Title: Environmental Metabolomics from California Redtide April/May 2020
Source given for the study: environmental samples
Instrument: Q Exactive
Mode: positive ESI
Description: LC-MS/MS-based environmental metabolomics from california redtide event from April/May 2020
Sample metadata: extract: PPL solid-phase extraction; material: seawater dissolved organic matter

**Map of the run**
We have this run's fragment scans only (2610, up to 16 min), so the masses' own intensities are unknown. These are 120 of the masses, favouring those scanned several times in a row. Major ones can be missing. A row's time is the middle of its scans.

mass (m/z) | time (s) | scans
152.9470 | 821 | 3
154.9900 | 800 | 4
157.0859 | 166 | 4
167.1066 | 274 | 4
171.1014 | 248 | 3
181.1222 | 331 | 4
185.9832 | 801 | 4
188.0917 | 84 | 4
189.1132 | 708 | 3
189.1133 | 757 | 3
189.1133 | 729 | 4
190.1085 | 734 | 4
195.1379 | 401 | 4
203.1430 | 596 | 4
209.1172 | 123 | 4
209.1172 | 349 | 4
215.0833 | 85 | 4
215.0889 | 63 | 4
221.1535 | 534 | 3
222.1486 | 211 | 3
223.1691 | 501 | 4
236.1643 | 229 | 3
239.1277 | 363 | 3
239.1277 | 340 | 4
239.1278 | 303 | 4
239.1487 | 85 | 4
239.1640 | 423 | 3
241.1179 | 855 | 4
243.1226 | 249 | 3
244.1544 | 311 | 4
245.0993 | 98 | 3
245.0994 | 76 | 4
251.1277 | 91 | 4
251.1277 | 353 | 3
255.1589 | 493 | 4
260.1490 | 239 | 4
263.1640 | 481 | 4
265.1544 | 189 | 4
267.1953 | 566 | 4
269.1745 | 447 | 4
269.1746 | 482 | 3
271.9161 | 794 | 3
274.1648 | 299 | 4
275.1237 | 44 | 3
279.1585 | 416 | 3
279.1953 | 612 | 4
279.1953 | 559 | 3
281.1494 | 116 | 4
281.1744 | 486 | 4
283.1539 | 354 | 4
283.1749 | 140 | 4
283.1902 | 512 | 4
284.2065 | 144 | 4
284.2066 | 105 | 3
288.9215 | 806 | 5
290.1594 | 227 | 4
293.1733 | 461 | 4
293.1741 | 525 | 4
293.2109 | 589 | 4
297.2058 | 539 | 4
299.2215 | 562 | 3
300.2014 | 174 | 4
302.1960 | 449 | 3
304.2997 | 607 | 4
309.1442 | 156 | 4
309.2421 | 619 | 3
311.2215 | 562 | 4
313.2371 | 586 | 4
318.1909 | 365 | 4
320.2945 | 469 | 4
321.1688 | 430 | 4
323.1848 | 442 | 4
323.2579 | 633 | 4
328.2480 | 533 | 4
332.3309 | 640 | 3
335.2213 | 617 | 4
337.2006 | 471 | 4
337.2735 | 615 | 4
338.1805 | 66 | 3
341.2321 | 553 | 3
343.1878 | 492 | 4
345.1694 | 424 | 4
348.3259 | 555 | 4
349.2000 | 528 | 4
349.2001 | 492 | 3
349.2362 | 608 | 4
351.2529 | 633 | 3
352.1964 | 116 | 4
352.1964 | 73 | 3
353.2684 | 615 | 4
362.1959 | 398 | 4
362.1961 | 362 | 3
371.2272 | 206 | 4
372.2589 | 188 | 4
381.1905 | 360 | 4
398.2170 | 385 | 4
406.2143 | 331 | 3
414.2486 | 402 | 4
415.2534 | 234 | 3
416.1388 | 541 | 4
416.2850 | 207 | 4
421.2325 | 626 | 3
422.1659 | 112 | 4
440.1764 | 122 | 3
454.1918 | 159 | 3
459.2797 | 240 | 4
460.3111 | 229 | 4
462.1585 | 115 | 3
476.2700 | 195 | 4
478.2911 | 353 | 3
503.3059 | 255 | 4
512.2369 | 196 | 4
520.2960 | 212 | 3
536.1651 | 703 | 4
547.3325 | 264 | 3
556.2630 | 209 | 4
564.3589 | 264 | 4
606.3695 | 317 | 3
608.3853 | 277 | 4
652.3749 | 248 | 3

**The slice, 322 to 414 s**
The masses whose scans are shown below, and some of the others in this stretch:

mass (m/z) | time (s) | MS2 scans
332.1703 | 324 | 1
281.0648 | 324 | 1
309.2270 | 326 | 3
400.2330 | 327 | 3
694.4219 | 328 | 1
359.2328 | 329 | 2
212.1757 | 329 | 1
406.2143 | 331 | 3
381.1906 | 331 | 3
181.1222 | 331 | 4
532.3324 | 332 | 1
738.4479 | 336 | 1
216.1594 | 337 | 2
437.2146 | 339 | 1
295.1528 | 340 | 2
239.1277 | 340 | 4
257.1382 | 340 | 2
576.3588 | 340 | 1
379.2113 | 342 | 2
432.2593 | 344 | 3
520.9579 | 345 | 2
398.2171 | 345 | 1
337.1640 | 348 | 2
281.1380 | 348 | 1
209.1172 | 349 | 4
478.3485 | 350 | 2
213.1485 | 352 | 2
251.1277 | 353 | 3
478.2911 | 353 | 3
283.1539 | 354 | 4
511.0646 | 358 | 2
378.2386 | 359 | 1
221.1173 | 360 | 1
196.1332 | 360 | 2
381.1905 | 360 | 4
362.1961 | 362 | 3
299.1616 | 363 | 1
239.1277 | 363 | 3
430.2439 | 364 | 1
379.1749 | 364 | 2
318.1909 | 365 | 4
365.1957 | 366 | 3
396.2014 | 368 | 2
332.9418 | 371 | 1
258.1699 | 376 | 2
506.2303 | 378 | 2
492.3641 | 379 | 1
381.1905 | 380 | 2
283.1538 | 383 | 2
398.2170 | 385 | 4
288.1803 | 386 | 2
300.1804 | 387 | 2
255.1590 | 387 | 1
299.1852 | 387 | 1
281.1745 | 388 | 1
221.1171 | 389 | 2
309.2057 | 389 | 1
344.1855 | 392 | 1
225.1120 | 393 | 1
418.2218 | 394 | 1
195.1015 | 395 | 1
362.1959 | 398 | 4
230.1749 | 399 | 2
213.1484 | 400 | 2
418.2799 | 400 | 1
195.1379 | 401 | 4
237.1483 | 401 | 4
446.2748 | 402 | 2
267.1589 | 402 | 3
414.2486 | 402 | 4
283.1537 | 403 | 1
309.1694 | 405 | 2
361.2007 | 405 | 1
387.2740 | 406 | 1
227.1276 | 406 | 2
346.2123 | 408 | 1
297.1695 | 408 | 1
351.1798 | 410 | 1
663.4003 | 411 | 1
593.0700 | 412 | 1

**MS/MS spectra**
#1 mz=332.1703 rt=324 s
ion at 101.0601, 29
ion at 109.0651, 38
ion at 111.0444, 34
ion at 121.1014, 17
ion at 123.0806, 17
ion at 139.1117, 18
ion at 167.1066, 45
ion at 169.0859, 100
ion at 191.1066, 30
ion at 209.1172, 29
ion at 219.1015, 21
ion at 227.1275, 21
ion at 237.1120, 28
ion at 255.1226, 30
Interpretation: Likely formula C15H22O7 ([M+NH4]+, ion C15H26NO7+).
Annotated peaks:
101.0601 C5H9O2+
109.0651 C7H9O+
111.0444 C6H7O2+
139.1117 C9H15O+
167.1066 C10H15O2+
169.0859 C9H13O3+
191.1066 C12H15O2+
209.1172 C12H17O3+
219.1015 C13H15O3+
227.1275 C12H19O4+
237.1120 C13H17O4+
255.1226 C13H19O5+ (C2H7NO2 lost)

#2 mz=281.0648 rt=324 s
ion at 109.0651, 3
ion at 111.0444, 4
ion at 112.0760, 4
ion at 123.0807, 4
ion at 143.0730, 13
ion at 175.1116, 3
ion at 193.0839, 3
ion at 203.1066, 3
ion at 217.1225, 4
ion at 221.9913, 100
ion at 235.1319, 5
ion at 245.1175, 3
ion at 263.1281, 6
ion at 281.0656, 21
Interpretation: Ion formula C13H18BrN2+; adduct and structure open.
Chance of each structure for C13H18BrN2 [M]+:
2-(5-bromo-1H-indol-3-yl)ethyl-trimethylazanium, C[N+](C)(C)CCc1c[nH]c2ccc(Br)cc12 (0.07)
C[N+](C)(C)CCc1c[nH]c2cc(Br)ccc12 (in silico) (0.06)
other (0.87)
Annotated peaks:
143.0730 C10H9N+•
221.9913 C10H9BrN+ (C3H9N lost)
281.0656 precursor

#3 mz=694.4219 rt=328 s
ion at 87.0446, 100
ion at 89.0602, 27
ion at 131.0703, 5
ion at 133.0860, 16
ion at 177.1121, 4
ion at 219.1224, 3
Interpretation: Likely formula C30H60O16 ([M+NH4]+, ion C30H64NO16+). Class: Organooxygen compounds.
Chance of each structure for C30H60O16 [M+NH4]+:
CC(=O)OCCOCCOCCOCCOCCOCCOCCOCCOCCOCCOCCOCCOCCOCCO (in silico) (0.18)
other (0.82)
Annotated peaks:
87.0446 C4H7O2+
89.0602 C4H9O2+
131.0703 C6H11O3+

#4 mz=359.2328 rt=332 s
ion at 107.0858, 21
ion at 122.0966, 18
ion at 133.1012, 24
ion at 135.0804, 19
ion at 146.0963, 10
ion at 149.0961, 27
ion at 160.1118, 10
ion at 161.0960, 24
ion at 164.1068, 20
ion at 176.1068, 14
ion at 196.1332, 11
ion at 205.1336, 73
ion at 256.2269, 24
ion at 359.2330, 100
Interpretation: Likely formula C21H30N2O3 ([M+H]+, ion C21H31N2O3+).
Annotated peaks:
107.0858 C8H11+
122.0966 C8H12N+
146.0963 C10H12N+
149.0961 C10H13O+
160.1118 C11H14N+
161.0960 C11H13O+
164.1068 C10H14NO+
176.1068 C11H14NO+
196.1332 C11H18NO2+
205.1336 C12H17N2O+
359.2330 precursor

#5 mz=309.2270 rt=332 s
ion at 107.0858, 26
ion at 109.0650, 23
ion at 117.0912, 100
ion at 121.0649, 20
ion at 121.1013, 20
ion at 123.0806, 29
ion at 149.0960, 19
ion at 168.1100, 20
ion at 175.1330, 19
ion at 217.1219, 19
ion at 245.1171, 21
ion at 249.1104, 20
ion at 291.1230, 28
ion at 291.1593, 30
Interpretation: Likely formula C15H32O6 ([M+H]+, ion C15H33O6+).
Annotated peaks:
107.0858 C8H11+
109.0650 C7H9O+
117.0912 C6H13O2+
121.0649 C8H9O+
149.0960 C10H13O+
175.1330 C9H19O3+

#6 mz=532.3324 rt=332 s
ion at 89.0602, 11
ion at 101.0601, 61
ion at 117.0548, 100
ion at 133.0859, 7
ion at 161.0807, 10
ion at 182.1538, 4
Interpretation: Likely formula C23H46O12 ([M+NH4]+, ion C23H50NO12+).
Chance of each structure for C23H46O12 [M+NH4]+:
CCOC(=O)CCOCCOCCOCCOCCOCCOCCOCCOCCOCCO (0.30)
CCOCCOCCOCCOCCOCCOCCOCCOCCOCCOCC(=O)OC (0.20)
other (0.50)
Annotated peaks:
89.0602 C4H9O2+
101.0601 C5H9O2+
117.0548 C5H9O3+
161.0807 C7H13O4+

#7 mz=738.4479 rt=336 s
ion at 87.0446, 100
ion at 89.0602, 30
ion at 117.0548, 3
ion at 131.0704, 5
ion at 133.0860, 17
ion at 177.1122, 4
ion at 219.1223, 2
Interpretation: Likely formula C32H64O17 ([M+NH4]+, ion C32H68NO17+).
Chance of each structure for C32H64O17 [M+NH4]+:
CC(=O)OCCOCCOCCOCCOCCOCCOCCOCCOCCOCCOCCOCCOCCOCCOCCO (0.44)
other (0.56)
Annotated peaks:
87.0446 C4H7O2+
89.0602 C4H9O2+
131.0704 C6H11O3+

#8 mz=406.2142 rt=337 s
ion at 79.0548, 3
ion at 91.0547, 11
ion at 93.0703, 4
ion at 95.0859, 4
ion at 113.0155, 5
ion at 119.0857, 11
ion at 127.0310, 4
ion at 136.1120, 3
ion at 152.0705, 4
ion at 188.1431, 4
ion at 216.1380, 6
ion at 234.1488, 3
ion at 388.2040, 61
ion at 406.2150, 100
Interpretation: Likely formula C23H32ClNO3 ([M+H]+, ion C23H33ClNO3+).
Chance of each structure for C23H32ClNO3 [M+H]+:
halichlorine, CC1C=CC(O)C=C(Cl)CCOC(=O)C2=CCC3CCCC4(CCCC14)N3C2 (0.19)
other (0.81)
Annotated peaks:
79.0548 C6H7+
91.0547 C7H7+
93.0703 C7H9+
95.0859 C7H11+
113.0155 C6H6Cl+
119.0857 C9H11+
127.0310 C7H8Cl+
136.1120 C9H14N+
152.0705 C8H10NO2+
188.1431 C13H18N+
216.1380 C14H18NO+
234.1488 C14H20NO2+
388.2040 C23H31ClNO2+ (H2O lost)
406.2150 precursor

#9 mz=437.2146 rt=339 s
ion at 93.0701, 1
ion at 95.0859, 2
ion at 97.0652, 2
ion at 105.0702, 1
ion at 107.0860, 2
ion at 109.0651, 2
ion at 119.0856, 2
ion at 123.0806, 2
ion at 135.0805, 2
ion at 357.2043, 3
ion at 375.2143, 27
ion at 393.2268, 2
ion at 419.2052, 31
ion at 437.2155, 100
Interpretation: Likely formula C21H34O8 ([M+Na]+, ion C21H34NaO8+).
Annotated peaks:
93.0701 C7H9+
95.0859 C7H11+
97.0652 C6H9O+
105.0702 C8H9+
107.0860 C8H11+
109.0651 C7H9O+
119.0856 C9H11+
357.2043 C20H30NaO4+ (CH4O4 lost)
375.2143 C20H32NaO5+ (CH2O3 lost)
393.2268 C20H34NaO6+ (CO2 lost)
419.2052 C21H32NaO7+ (H2O lost)
437.2155 precursor

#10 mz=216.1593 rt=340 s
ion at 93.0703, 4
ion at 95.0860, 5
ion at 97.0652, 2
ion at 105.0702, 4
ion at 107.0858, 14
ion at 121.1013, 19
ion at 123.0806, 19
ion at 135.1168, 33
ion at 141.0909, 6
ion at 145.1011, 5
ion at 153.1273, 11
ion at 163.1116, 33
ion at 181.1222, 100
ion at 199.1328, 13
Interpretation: Likely formula C11H18O3 ([M+NH4]+, ion C11H22NO3+).
Chance of each structure for C11H18O3 [M+NH4]+:
5-(6-oxoheptyl)oxolan-2-one, CC(=O)CCCCCC1CCC(=O)O1 (0.30)
undecane-2,5,10-trione, CC(=O)CCCCC(=O)CCC(C)=O (0.12)
CC(=O)CCCCC1OC(=O)CC1C (in silico) (0.04)
other (0.54)
Annotated peaks:
95.0860 C7H11+
107.0858 C8H11+
135.1168 C10H15+
141.0909 C8H13O2+ (C3H9NO lost)
153.1273 C10H17O+ (CH5NO2 lost)
163.1116 C11H15O+ (2 H2O + NH3 lost)
181.1222 C11H17O2+ (H2O + NH3 lost)
199.1328 C11H19O3+ (NH3 lost)

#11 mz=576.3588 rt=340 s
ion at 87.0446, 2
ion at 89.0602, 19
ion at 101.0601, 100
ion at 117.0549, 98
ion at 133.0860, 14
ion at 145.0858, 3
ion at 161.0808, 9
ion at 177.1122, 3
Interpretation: Likely formula C25H50O13 ([M+NH4]+, ion C25H54NO13+).
Chance of each structure for C25H50O13 [M+NH4]+:
CCOC(=O)CCOCCOCCOCCOCCOCCOCCOCCOCCOCCOCCO (0.46)
CCOCCOCCOCCOCCOCCOCCOCCOCCOCCOCCOCC(=O)OC (0.11)
other (0.43)
Annotated peaks:
89.0602 C4H9O2+
101.0601 C5H9O2+
117.0549 C5H9O3+
161.0808 C7H13O4+

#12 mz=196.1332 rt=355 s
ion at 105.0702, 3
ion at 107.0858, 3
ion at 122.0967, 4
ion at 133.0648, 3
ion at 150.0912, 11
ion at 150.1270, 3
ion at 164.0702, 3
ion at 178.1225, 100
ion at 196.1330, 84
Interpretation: Ion formula C11H18NO2+; adduct and structure open.
Annotated peaks:
150.0912 C9H12NO+ (C2H6O lost)
178.1225 C11H16NO+ (H2O lost)
196.1330 precursor

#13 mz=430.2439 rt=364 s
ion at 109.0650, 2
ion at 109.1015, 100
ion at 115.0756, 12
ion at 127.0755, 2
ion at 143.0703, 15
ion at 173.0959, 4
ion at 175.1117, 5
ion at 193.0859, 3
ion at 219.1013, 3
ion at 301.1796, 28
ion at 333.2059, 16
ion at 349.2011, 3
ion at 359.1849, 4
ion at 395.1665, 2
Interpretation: By mass alone: 143.0703 C7H11O3+, 115.0756 C6H11O2+, 109.1015 C8H13+. No confident formula. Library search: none.

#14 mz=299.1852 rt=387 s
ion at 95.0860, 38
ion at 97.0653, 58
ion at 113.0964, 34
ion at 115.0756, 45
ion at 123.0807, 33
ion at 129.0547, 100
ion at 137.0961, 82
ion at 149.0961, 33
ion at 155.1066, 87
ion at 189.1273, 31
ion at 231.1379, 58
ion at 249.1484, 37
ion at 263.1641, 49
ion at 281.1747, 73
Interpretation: Ion formula C16H27O5+; adduct and structure open.
Annotated peaks:
95.0860 C7H11+
97.0653 C6H9O+
113.0964 C7H13O+
115.0756 C6H11O2+
129.0547 C6H9O3+
149.0961 C10H13O+
155.1066 C9H15O2+
189.1273 C13H17O+
231.1379 C15H19O2+
249.1484 C15H21O3+
263.1641 C16H23O3+ (2 H2O lost)
281.1747 C16H25O4+ (H2O lost)

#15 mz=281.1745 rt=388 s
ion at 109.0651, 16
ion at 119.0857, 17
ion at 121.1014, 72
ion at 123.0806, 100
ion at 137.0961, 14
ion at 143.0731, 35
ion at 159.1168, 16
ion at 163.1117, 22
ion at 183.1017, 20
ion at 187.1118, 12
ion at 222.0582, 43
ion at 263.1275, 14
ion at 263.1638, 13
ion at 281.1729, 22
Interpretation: Ion formula C16H25O4+; adduct and structure open.
Annotated peaks:
109.0651 C7H9O+
119.0857 C9H11+
159.1168 C12H15+
163.1117 C11H15O+
183.1017 C10H15O3+ (C6H10O lost)
187.1118 C13H15O+
281.1729 precursor

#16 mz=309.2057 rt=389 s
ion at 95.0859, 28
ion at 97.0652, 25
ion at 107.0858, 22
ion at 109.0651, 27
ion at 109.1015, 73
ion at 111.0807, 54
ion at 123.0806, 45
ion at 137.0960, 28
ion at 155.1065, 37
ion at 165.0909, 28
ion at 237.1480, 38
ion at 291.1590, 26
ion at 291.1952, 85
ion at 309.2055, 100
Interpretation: Ion formula C18H29O4+; adduct and structure open.
Annotated peaks:
95.0859 C7H11+
97.0652 C6H9O+
107.0858 C8H11+
109.0651 C7H9O+
109.1015 C8H13+
111.0807 C7H11O+
155.1065 C9H15O2+
165.0909 C10H13O2+
309.2055 precursor

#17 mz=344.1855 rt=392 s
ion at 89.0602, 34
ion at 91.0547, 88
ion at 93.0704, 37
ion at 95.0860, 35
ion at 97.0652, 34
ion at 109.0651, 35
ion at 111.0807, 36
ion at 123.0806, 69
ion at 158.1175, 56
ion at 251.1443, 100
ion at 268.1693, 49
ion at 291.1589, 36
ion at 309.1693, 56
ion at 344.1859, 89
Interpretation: Ion formula C20H26NO4+; adduct and structure open.
Annotated peaks:
91.0547 C7H7+
93.0704 C7H9+
95.0860 C7H11+
97.0652 C6H9O+
109.0651 C7H9O+
111.0807 C7H11O+
158.1175 C8H16NO2+
251.1443 C18H19O+ (C2H7NO3 lost)
344.1859 precursor

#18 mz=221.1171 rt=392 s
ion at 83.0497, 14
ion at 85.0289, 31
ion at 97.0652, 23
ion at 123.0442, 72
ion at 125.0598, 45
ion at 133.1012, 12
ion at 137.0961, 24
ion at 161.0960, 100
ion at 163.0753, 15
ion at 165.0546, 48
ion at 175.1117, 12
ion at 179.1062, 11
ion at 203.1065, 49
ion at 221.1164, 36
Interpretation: Ion formula C13H17O3+; adduct and structure open.
Annotated peaks:
83.0497 C5H7O+
85.0289 C4H5O2+
97.0652 C6H9O+
123.0442 C7H7O2+ (C6H10O lost)
125.0598 C7H9O2+ (C6H8O lost)
161.0960 C11H13O+ (C2H4O2 lost)
163.0753 C10H11O2+ (C3H6O lost)
165.0546 C9H9O3+ (C4H8 lost)
175.1117 C12H15O+ (CH2O2 lost)
179.1062 C11H15O2+ (C2H2O lost)
203.1065 C13H15O2+ (H2O lost)
221.1164 precursor

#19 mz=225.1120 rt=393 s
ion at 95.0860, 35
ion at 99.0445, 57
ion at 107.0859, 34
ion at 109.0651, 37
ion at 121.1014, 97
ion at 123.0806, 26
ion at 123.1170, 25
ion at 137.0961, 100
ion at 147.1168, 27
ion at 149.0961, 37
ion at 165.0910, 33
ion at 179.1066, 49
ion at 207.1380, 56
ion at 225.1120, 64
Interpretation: Ion formula C12H17O4+; adduct and structure open.
Annotated peaks:
95.0860 C7H11+
99.0445 C5H7O2+
107.0859 C8H11+
109.0651 C7H9O+
123.1170 C9H15+
147.1168 C11H15+ (CH2O4 lost)
149.0961 C10H13O+ (C2H4O3 lost)
165.0910 C10H13O2+ (C2H4O2 lost)
179.1066 C11H15O2+ (CH2O2 lost)
225.1120 precursor

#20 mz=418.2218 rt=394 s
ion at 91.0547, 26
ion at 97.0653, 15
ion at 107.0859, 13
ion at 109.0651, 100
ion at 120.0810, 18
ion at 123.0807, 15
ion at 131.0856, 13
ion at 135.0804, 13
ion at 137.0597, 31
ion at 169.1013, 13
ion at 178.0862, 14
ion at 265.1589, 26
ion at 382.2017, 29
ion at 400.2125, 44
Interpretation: Ion formula C23H32NO6+; adduct and structure open.
Annotated peaks:
91.0547 C7H7+
97.0653 C6H9O+
107.0859 C8H11+
109.0651 C7H9O+
120.0810 C8H10N+
131.0856 C10H11+
137.0597 C8H9O2+
169.1013 C13H13+
178.0862 C10H12NO2+
265.1589 C19H21O+
382.2017 C23H28NO4+ (2 H2O lost)
400.2125 C23H30NO5+ (H2O lost)

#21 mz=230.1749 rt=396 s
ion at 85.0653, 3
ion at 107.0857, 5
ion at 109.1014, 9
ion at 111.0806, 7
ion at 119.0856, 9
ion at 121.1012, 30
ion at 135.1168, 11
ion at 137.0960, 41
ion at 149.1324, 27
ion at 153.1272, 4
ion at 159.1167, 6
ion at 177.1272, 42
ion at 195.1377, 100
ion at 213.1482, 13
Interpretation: Likely formula C12H20O3 ([M+NH4]+, ion C12H24NO3+). Class: Lactones.
Annotated peaks:
107.0857 C8H11+
109.1014 C8H13+
111.0806 C7H11O+
119.0856 C9H11+
135.1168 C10H15+
149.1324 C11H17+
153.1272 C10H17O+ (C2H7NO2 lost)
159.1167 C12H15+
177.1272 C12H17O+ (2 H2O + NH3 lost)
195.1377 C12H19O2+ (H2O + NH3 lost)
213.1482 C12H21O3+ (NH3 lost)

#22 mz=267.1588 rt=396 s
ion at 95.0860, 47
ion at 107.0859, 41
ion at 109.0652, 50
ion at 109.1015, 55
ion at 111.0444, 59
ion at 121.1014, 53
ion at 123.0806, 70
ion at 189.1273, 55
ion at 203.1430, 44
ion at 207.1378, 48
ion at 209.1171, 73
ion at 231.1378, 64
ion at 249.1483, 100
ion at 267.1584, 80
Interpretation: Ion formula C15H23O4+; adduct and structure open.
Chance of each structure:
CC1=COC2OC3(C)CCC4C(C)CCC1C24OO3 as [M+H]+ (0.07)
Dihydroartemisinin, CC1CCC2C(C)C(O)OC3OC4(C)CCC1C32OO4 as [M+H-H2O]+ (0.06)
other (0.87)
Annotated peaks:
95.0860 C7H11+
107.0859 C8H11+
109.0652 C7H9O+
109.1015 C8H13+
111.0444 C6H7O2+
189.1273 C13H17O+ (C2H6O3 lost)
203.1430 C14H19O+ (CH2O2 + H2O lost)
207.1378 C13H19O2+ (C2H4O2 lost)
209.1171 C12H17O3+ (C3H6O lost)
231.1378 C15H19O2+ (2 H2O lost)
249.1483 C15H21O3+ (H2O lost)
267.1584 precursor

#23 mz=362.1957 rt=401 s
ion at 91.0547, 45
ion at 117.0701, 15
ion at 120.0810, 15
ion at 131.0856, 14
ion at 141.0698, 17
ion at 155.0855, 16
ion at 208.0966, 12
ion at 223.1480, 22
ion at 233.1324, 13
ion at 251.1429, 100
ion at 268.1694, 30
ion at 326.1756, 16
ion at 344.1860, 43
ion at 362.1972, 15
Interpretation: Ion formula C20H28NO5+; adduct and structure open.
Annotated peaks:
91.0547 C7H7+
117.0701 C9H9+
120.0810 C8H10N+
131.0856 C10H11+
141.0698 C11H9+
155.0855 C12H11+
208.0966 C11H14NO3+
223.1480 C17H19+
233.1324 C18H17+
251.1429 C18H19O+
326.1756 C20H24NO3+ (2 H2O lost)
344.1860 C20H26NO4+ (H2O lost)
362.1972 precursor

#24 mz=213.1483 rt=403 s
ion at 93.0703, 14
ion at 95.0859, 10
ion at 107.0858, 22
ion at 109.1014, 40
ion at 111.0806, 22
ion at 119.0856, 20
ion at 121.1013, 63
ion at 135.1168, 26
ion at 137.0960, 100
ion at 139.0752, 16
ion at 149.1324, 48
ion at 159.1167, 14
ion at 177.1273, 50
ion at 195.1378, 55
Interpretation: Appears at about the same time as scan 21, and together they fit one molecule, C12H20O3, as [M+NH4]+ there and [M+H]+ here. The ion is then C12H21O3+.
Annotated peaks:
93.0703 C7H9+
95.0859 C7H11+
107.0858 C8H11+
109.1014 C8H13+
111.0806 C7H11O+
119.0856 C9H11+
135.1168 C10H15+ (C2H6O3 lost)
139.0752 C8H11O2+ (C4H10O lost)
149.1324 C11H17+ (CH2O2 + H2O lost)
159.1167 C12H15+ (3 H2O lost)
177.1273 C12H17O+ (2 H2O lost)
195.1378 C12H19O2+ (H2O lost)

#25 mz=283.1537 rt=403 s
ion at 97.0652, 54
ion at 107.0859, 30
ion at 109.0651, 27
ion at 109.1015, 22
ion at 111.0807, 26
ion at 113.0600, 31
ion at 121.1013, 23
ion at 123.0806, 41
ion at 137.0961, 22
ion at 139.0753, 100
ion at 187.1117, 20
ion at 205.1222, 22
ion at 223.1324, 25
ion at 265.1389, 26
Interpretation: Likely formula C15H22O5 ([M+H]+, ion C15H23O5+).
Chance of each structure for C15H22O5 [M+H]+:
artemisinin, CC1CCC2C(C)C(=O)OC3OC4(C)CCC1C32OO4 (0.36)
CC1CCC2CC(=O)OC3(C)OC4(C)CCC1C23OO4 (0.11)
CC1CCC2C(C)C(=O)OC3OC4CC1C32OC4(C)O (0.10)
other (0.43)
Annotated peaks:
97.0652 C6H9O+
107.0859 C8H11+
109.0651 C7H9O+
109.1015 C8H13+
111.0807 C7H11O+
113.0600 C6H9O2+
139.0753 C8H11O2+
187.1117 C13H15O+
205.1222 C13H17O2+ (C2H6O3 lost)

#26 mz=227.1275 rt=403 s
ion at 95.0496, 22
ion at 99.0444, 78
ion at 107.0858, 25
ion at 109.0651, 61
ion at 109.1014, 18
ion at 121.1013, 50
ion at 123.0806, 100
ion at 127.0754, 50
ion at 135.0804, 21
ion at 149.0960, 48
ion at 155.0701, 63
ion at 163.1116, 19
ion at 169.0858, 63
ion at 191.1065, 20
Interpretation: Ion formula C12H19O4+; adduct and structure open.
Annotated peaks:
95.0496 C6H7O+
99.0444 C5H7O2+
107.0858 C8H11+
109.0651 C7H9O+
109.1014 C8H13+
127.0754 C7H11O2+
149.0960 C10H13O+ (C2H6O3 lost)
155.0701 C8H11O3+ (C4H8O lost)
163.1116 C11H15O+ (CH2O2 + H2O lost)
169.0858 C9H13O3+ (C3H6O lost)
191.1065 C12H15O2+ (2 H2O lost)

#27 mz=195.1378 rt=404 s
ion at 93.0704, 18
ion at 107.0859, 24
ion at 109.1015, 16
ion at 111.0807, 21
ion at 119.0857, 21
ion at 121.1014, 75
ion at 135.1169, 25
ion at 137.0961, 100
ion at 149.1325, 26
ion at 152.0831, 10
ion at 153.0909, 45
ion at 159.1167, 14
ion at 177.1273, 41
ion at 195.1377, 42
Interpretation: Elutes with scan 21, and the two masses fit one molecule, C12H20O3, as [M+NH4]+ there and [M+H-H2O]+ here. The ion is then C12H19O2+.
Annotated peaks:
93.0704 C7H9+
107.0859 C8H11+ (C4H8O2 lost)
109.1015 C8H13+ (C4H6O2 lost)
111.0807 C7H11O+ (C5H8O lost)
119.0857 C9H11+ (C3H8O2 lost)
135.1169 C10H15+ (C2H4O2 lost)
149.1325 C11H17+ (CH2O2 lost)
153.0909 C9H13O2+ (C3H6 lost)
159.1167 C12H15+ (2 H2O lost)
177.1273 C12H17O+ (H2O lost)
195.1377 precursor

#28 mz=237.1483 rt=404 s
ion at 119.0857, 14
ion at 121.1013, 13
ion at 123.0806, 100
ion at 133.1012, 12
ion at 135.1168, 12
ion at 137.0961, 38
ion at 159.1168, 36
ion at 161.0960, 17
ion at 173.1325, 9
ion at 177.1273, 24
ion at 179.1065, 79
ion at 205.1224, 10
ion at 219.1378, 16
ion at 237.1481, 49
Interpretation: Ion formula C14H21O3+; adduct and structure open.
Chance of each structure for C14H20O3 [M+H]+:
CC(=O)C=C(C)C12OOC(C=C1C)CC2(C)C (0.17)
CC(=O)C=C(C)C12OC1(C)C1OC1CC2(C)C (0.05)
other (0.78)
Annotated peaks:
119.0857 C9H11+
135.1168 C10H15+
159.1168 C12H15+ (C2H6O3 lost)
161.0960 C11H13O+ (C3H8O2 lost)
173.1325 C13H17+ (CH2O2 + H2O lost)
177.1273 C12H17O+ (C2H4O2 lost)
179.1065 C11H15O2+ (C3H6O lost)
205.1224 C13H17O2+ (CH4O lost)
219.1378 C14H19O2+ (H2O lost)
237.1481 precursor

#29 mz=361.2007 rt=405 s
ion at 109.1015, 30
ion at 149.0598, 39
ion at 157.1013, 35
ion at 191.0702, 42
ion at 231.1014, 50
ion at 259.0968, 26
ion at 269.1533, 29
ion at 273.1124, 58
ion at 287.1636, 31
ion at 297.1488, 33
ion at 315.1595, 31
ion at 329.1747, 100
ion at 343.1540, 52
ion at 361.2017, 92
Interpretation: Ion formula C21H29O5+; adduct and structure open.
Annotated peaks:
109.1015 C8H13+
149.0598 C9H9O2+
157.1013 C12H13+
191.0702 C11H11O3+
231.1014 C14H15O3+
259.0968 C15H15O4+
273.1124 C16H17O4+ (C5H12O lost)
297.1488 C19H21O3+
315.1595 C19H23O4+ (C2H6O lost)
329.1747 C20H25O4+ (CH4O lost)
361.2017 precursor

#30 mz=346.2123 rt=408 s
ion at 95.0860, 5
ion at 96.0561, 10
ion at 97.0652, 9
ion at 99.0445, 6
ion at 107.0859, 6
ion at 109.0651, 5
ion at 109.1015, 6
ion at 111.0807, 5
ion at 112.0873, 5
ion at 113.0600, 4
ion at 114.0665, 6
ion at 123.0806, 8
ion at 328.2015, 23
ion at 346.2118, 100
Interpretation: By mass alone: 114.0665 C4H8N3O+, 113.0600 C6H9O2+, 112.0873 C5H10N3+, 111.0807 C7H11O+, 109.1015 C8H13+, 109.0651 C7H9O+, 107.0859 C8H11+, 99.0445 C5H7O2+, 97.0652 C6H9O+, 96.0561 C4H6N3+, 95.0860 C7H11+. No confident formula. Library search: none.

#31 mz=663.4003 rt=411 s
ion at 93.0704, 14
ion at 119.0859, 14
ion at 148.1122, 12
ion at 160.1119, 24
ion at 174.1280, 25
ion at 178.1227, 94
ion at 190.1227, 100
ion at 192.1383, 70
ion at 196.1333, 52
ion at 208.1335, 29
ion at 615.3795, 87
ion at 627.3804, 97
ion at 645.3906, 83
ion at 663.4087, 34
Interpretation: Ion formula probably C39H55N2O7+.
Annotated peaks:
93.0704 C7H9+
119.0859 C9H11+
148.1122 C10H14N+
160.1119 C11H14N+
174.1280 C12H16N+
178.1227 C11H16NO+
190.1227 C12H16NO+
192.1383 C12H18NO+
196.1333 C11H18NO2+
208.1335 C12H18NO2+
615.3795 C38H51N2O5+ (CH4O2 lost)
627.3804 C39H51N2O5+ (2 H2O lost)
645.3906 C39H53N2O6+ (H2O lost)
663.4087 precursor

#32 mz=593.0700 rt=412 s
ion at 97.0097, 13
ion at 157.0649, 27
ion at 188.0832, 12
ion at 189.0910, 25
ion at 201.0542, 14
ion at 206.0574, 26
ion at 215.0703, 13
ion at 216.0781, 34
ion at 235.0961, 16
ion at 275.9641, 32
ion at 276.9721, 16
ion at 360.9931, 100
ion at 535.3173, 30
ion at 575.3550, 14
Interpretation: By mass alone: 157.0649 C11H9O+. No confident formula. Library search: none.

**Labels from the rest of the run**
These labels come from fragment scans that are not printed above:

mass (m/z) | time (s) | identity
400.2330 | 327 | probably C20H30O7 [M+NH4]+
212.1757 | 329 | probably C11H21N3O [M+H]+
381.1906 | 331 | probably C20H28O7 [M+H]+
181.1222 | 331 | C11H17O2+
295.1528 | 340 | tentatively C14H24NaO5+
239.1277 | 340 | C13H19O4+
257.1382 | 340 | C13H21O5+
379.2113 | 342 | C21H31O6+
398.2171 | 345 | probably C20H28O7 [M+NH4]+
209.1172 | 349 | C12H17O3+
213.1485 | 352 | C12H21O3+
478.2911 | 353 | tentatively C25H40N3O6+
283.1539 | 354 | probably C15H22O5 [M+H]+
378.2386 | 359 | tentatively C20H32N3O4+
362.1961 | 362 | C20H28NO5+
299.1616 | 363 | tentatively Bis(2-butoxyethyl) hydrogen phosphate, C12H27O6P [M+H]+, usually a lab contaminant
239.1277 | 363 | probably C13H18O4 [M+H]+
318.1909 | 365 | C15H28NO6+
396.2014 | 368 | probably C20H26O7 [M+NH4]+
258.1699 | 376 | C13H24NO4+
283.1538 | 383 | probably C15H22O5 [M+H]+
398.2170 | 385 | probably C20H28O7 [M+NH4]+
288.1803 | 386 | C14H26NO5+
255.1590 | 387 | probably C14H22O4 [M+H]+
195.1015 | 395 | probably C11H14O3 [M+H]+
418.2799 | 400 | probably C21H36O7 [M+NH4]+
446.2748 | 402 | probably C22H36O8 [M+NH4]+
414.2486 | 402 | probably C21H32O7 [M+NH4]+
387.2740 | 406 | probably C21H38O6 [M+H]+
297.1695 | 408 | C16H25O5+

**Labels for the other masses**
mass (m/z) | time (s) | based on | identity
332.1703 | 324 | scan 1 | probably C15H22O7 [M+NH4]+
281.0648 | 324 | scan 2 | C13H18BrN2+
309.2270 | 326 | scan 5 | probably C15H32O6 [M+H]+
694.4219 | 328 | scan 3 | probably C30H60O16 [M+NH4]+, in a PEG-type series, so probably a contaminant
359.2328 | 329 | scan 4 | probably C21H30N2O3 [M+H]+
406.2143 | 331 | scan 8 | probably C23H32ClNO3 [M+H]+
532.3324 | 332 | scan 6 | probably C23H46O12 [M+NH4]+
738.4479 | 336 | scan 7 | probably C32H64O17 [M+NH4]+, in a PEG-type series, so probably a contaminant
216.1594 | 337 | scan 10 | probably C11H18O3 [M+NH4]+
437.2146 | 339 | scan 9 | probably C21H34O8 [M+Na]+
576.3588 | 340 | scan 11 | probably C25H50O13 [M+NH4]+
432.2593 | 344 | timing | probably [M+NH4]+ of the molecule that gives 437.2146 (C21H34O8)
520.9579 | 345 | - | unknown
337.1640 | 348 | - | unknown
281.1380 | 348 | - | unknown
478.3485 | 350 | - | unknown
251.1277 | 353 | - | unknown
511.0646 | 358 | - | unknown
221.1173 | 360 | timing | probably [M+H-H2O]+ of the molecule that gives 239.1277 (C13H18O4)
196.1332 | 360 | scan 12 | C11H18NO2+
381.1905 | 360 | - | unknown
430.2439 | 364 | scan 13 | unknown
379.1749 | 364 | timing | probably [M+H]+ of the molecule that gives 396.2014 (C20H26O7)
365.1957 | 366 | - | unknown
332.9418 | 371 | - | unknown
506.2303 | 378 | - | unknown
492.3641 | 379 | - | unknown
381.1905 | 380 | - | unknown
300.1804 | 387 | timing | probably [M+NH4]+ of the molecule that gives 283.1538 (C15H22O5)
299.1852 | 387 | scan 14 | C16H27O5+
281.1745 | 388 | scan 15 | C16H25O4+
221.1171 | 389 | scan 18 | C13H17O3+
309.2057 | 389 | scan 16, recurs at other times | C18H29O4+ (perhaps background, or a peak's tail)
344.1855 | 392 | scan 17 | C20H26NO4+
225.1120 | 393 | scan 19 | C12H17O4+
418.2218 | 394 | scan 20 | C23H32NO6+
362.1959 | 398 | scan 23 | C20H28NO5+
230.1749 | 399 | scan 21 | probably C12H20O3 [M+NH4]+
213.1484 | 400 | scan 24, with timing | probably [M+H]+ of the molecule that gives 230.1749 (C12H20O3)
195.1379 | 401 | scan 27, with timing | probably [M+H-H2O]+ of the molecule that gives 230.1749 (C12H20O3)
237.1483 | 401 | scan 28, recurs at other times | C14H21O3+ (perhaps background, or a peak's tail)
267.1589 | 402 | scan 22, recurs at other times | C15H23O4+ (perhaps background, or a peak's tail)
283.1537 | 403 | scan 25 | probably C15H22O5 [M+H]+
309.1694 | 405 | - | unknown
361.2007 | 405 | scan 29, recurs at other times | C21H29O5+ (perhaps background, or a peak's tail)
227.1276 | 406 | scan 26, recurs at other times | C12H19O4+ (perhaps background, or a peak's tail)
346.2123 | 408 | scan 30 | unknown
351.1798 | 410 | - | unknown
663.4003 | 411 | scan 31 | tentatively C39H55N2O7+
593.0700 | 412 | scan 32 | unknown

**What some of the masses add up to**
- At 339 s, 2 masses probably come from one molecule, C21H34O8: 437.2146 [M+Na]+ and 432.2593 [M+NH4]+.
- At 363 s, 2 masses probably come from one molecule, C13H18O4: 239.1277 [M+H]+ and 221.1173 [M+H-H2O]+.
- At 368 s, 2 masses probably come from one molecule, C20H26O7: 396.2014 [M+NH4]+ and 379.1749 [M+H]+.
- At 383 s, 2 masses probably come from one molecule, C15H22O5: 283.1538 [M+H]+ and 300.1804 [M+NH4]+.
- At 399 s, 3 masses probably come from one molecule, C12H20O3: 230.1749 [M+NH4]+, 213.1484 [M+H]+ and 195.1379 [M+H-H2O]+.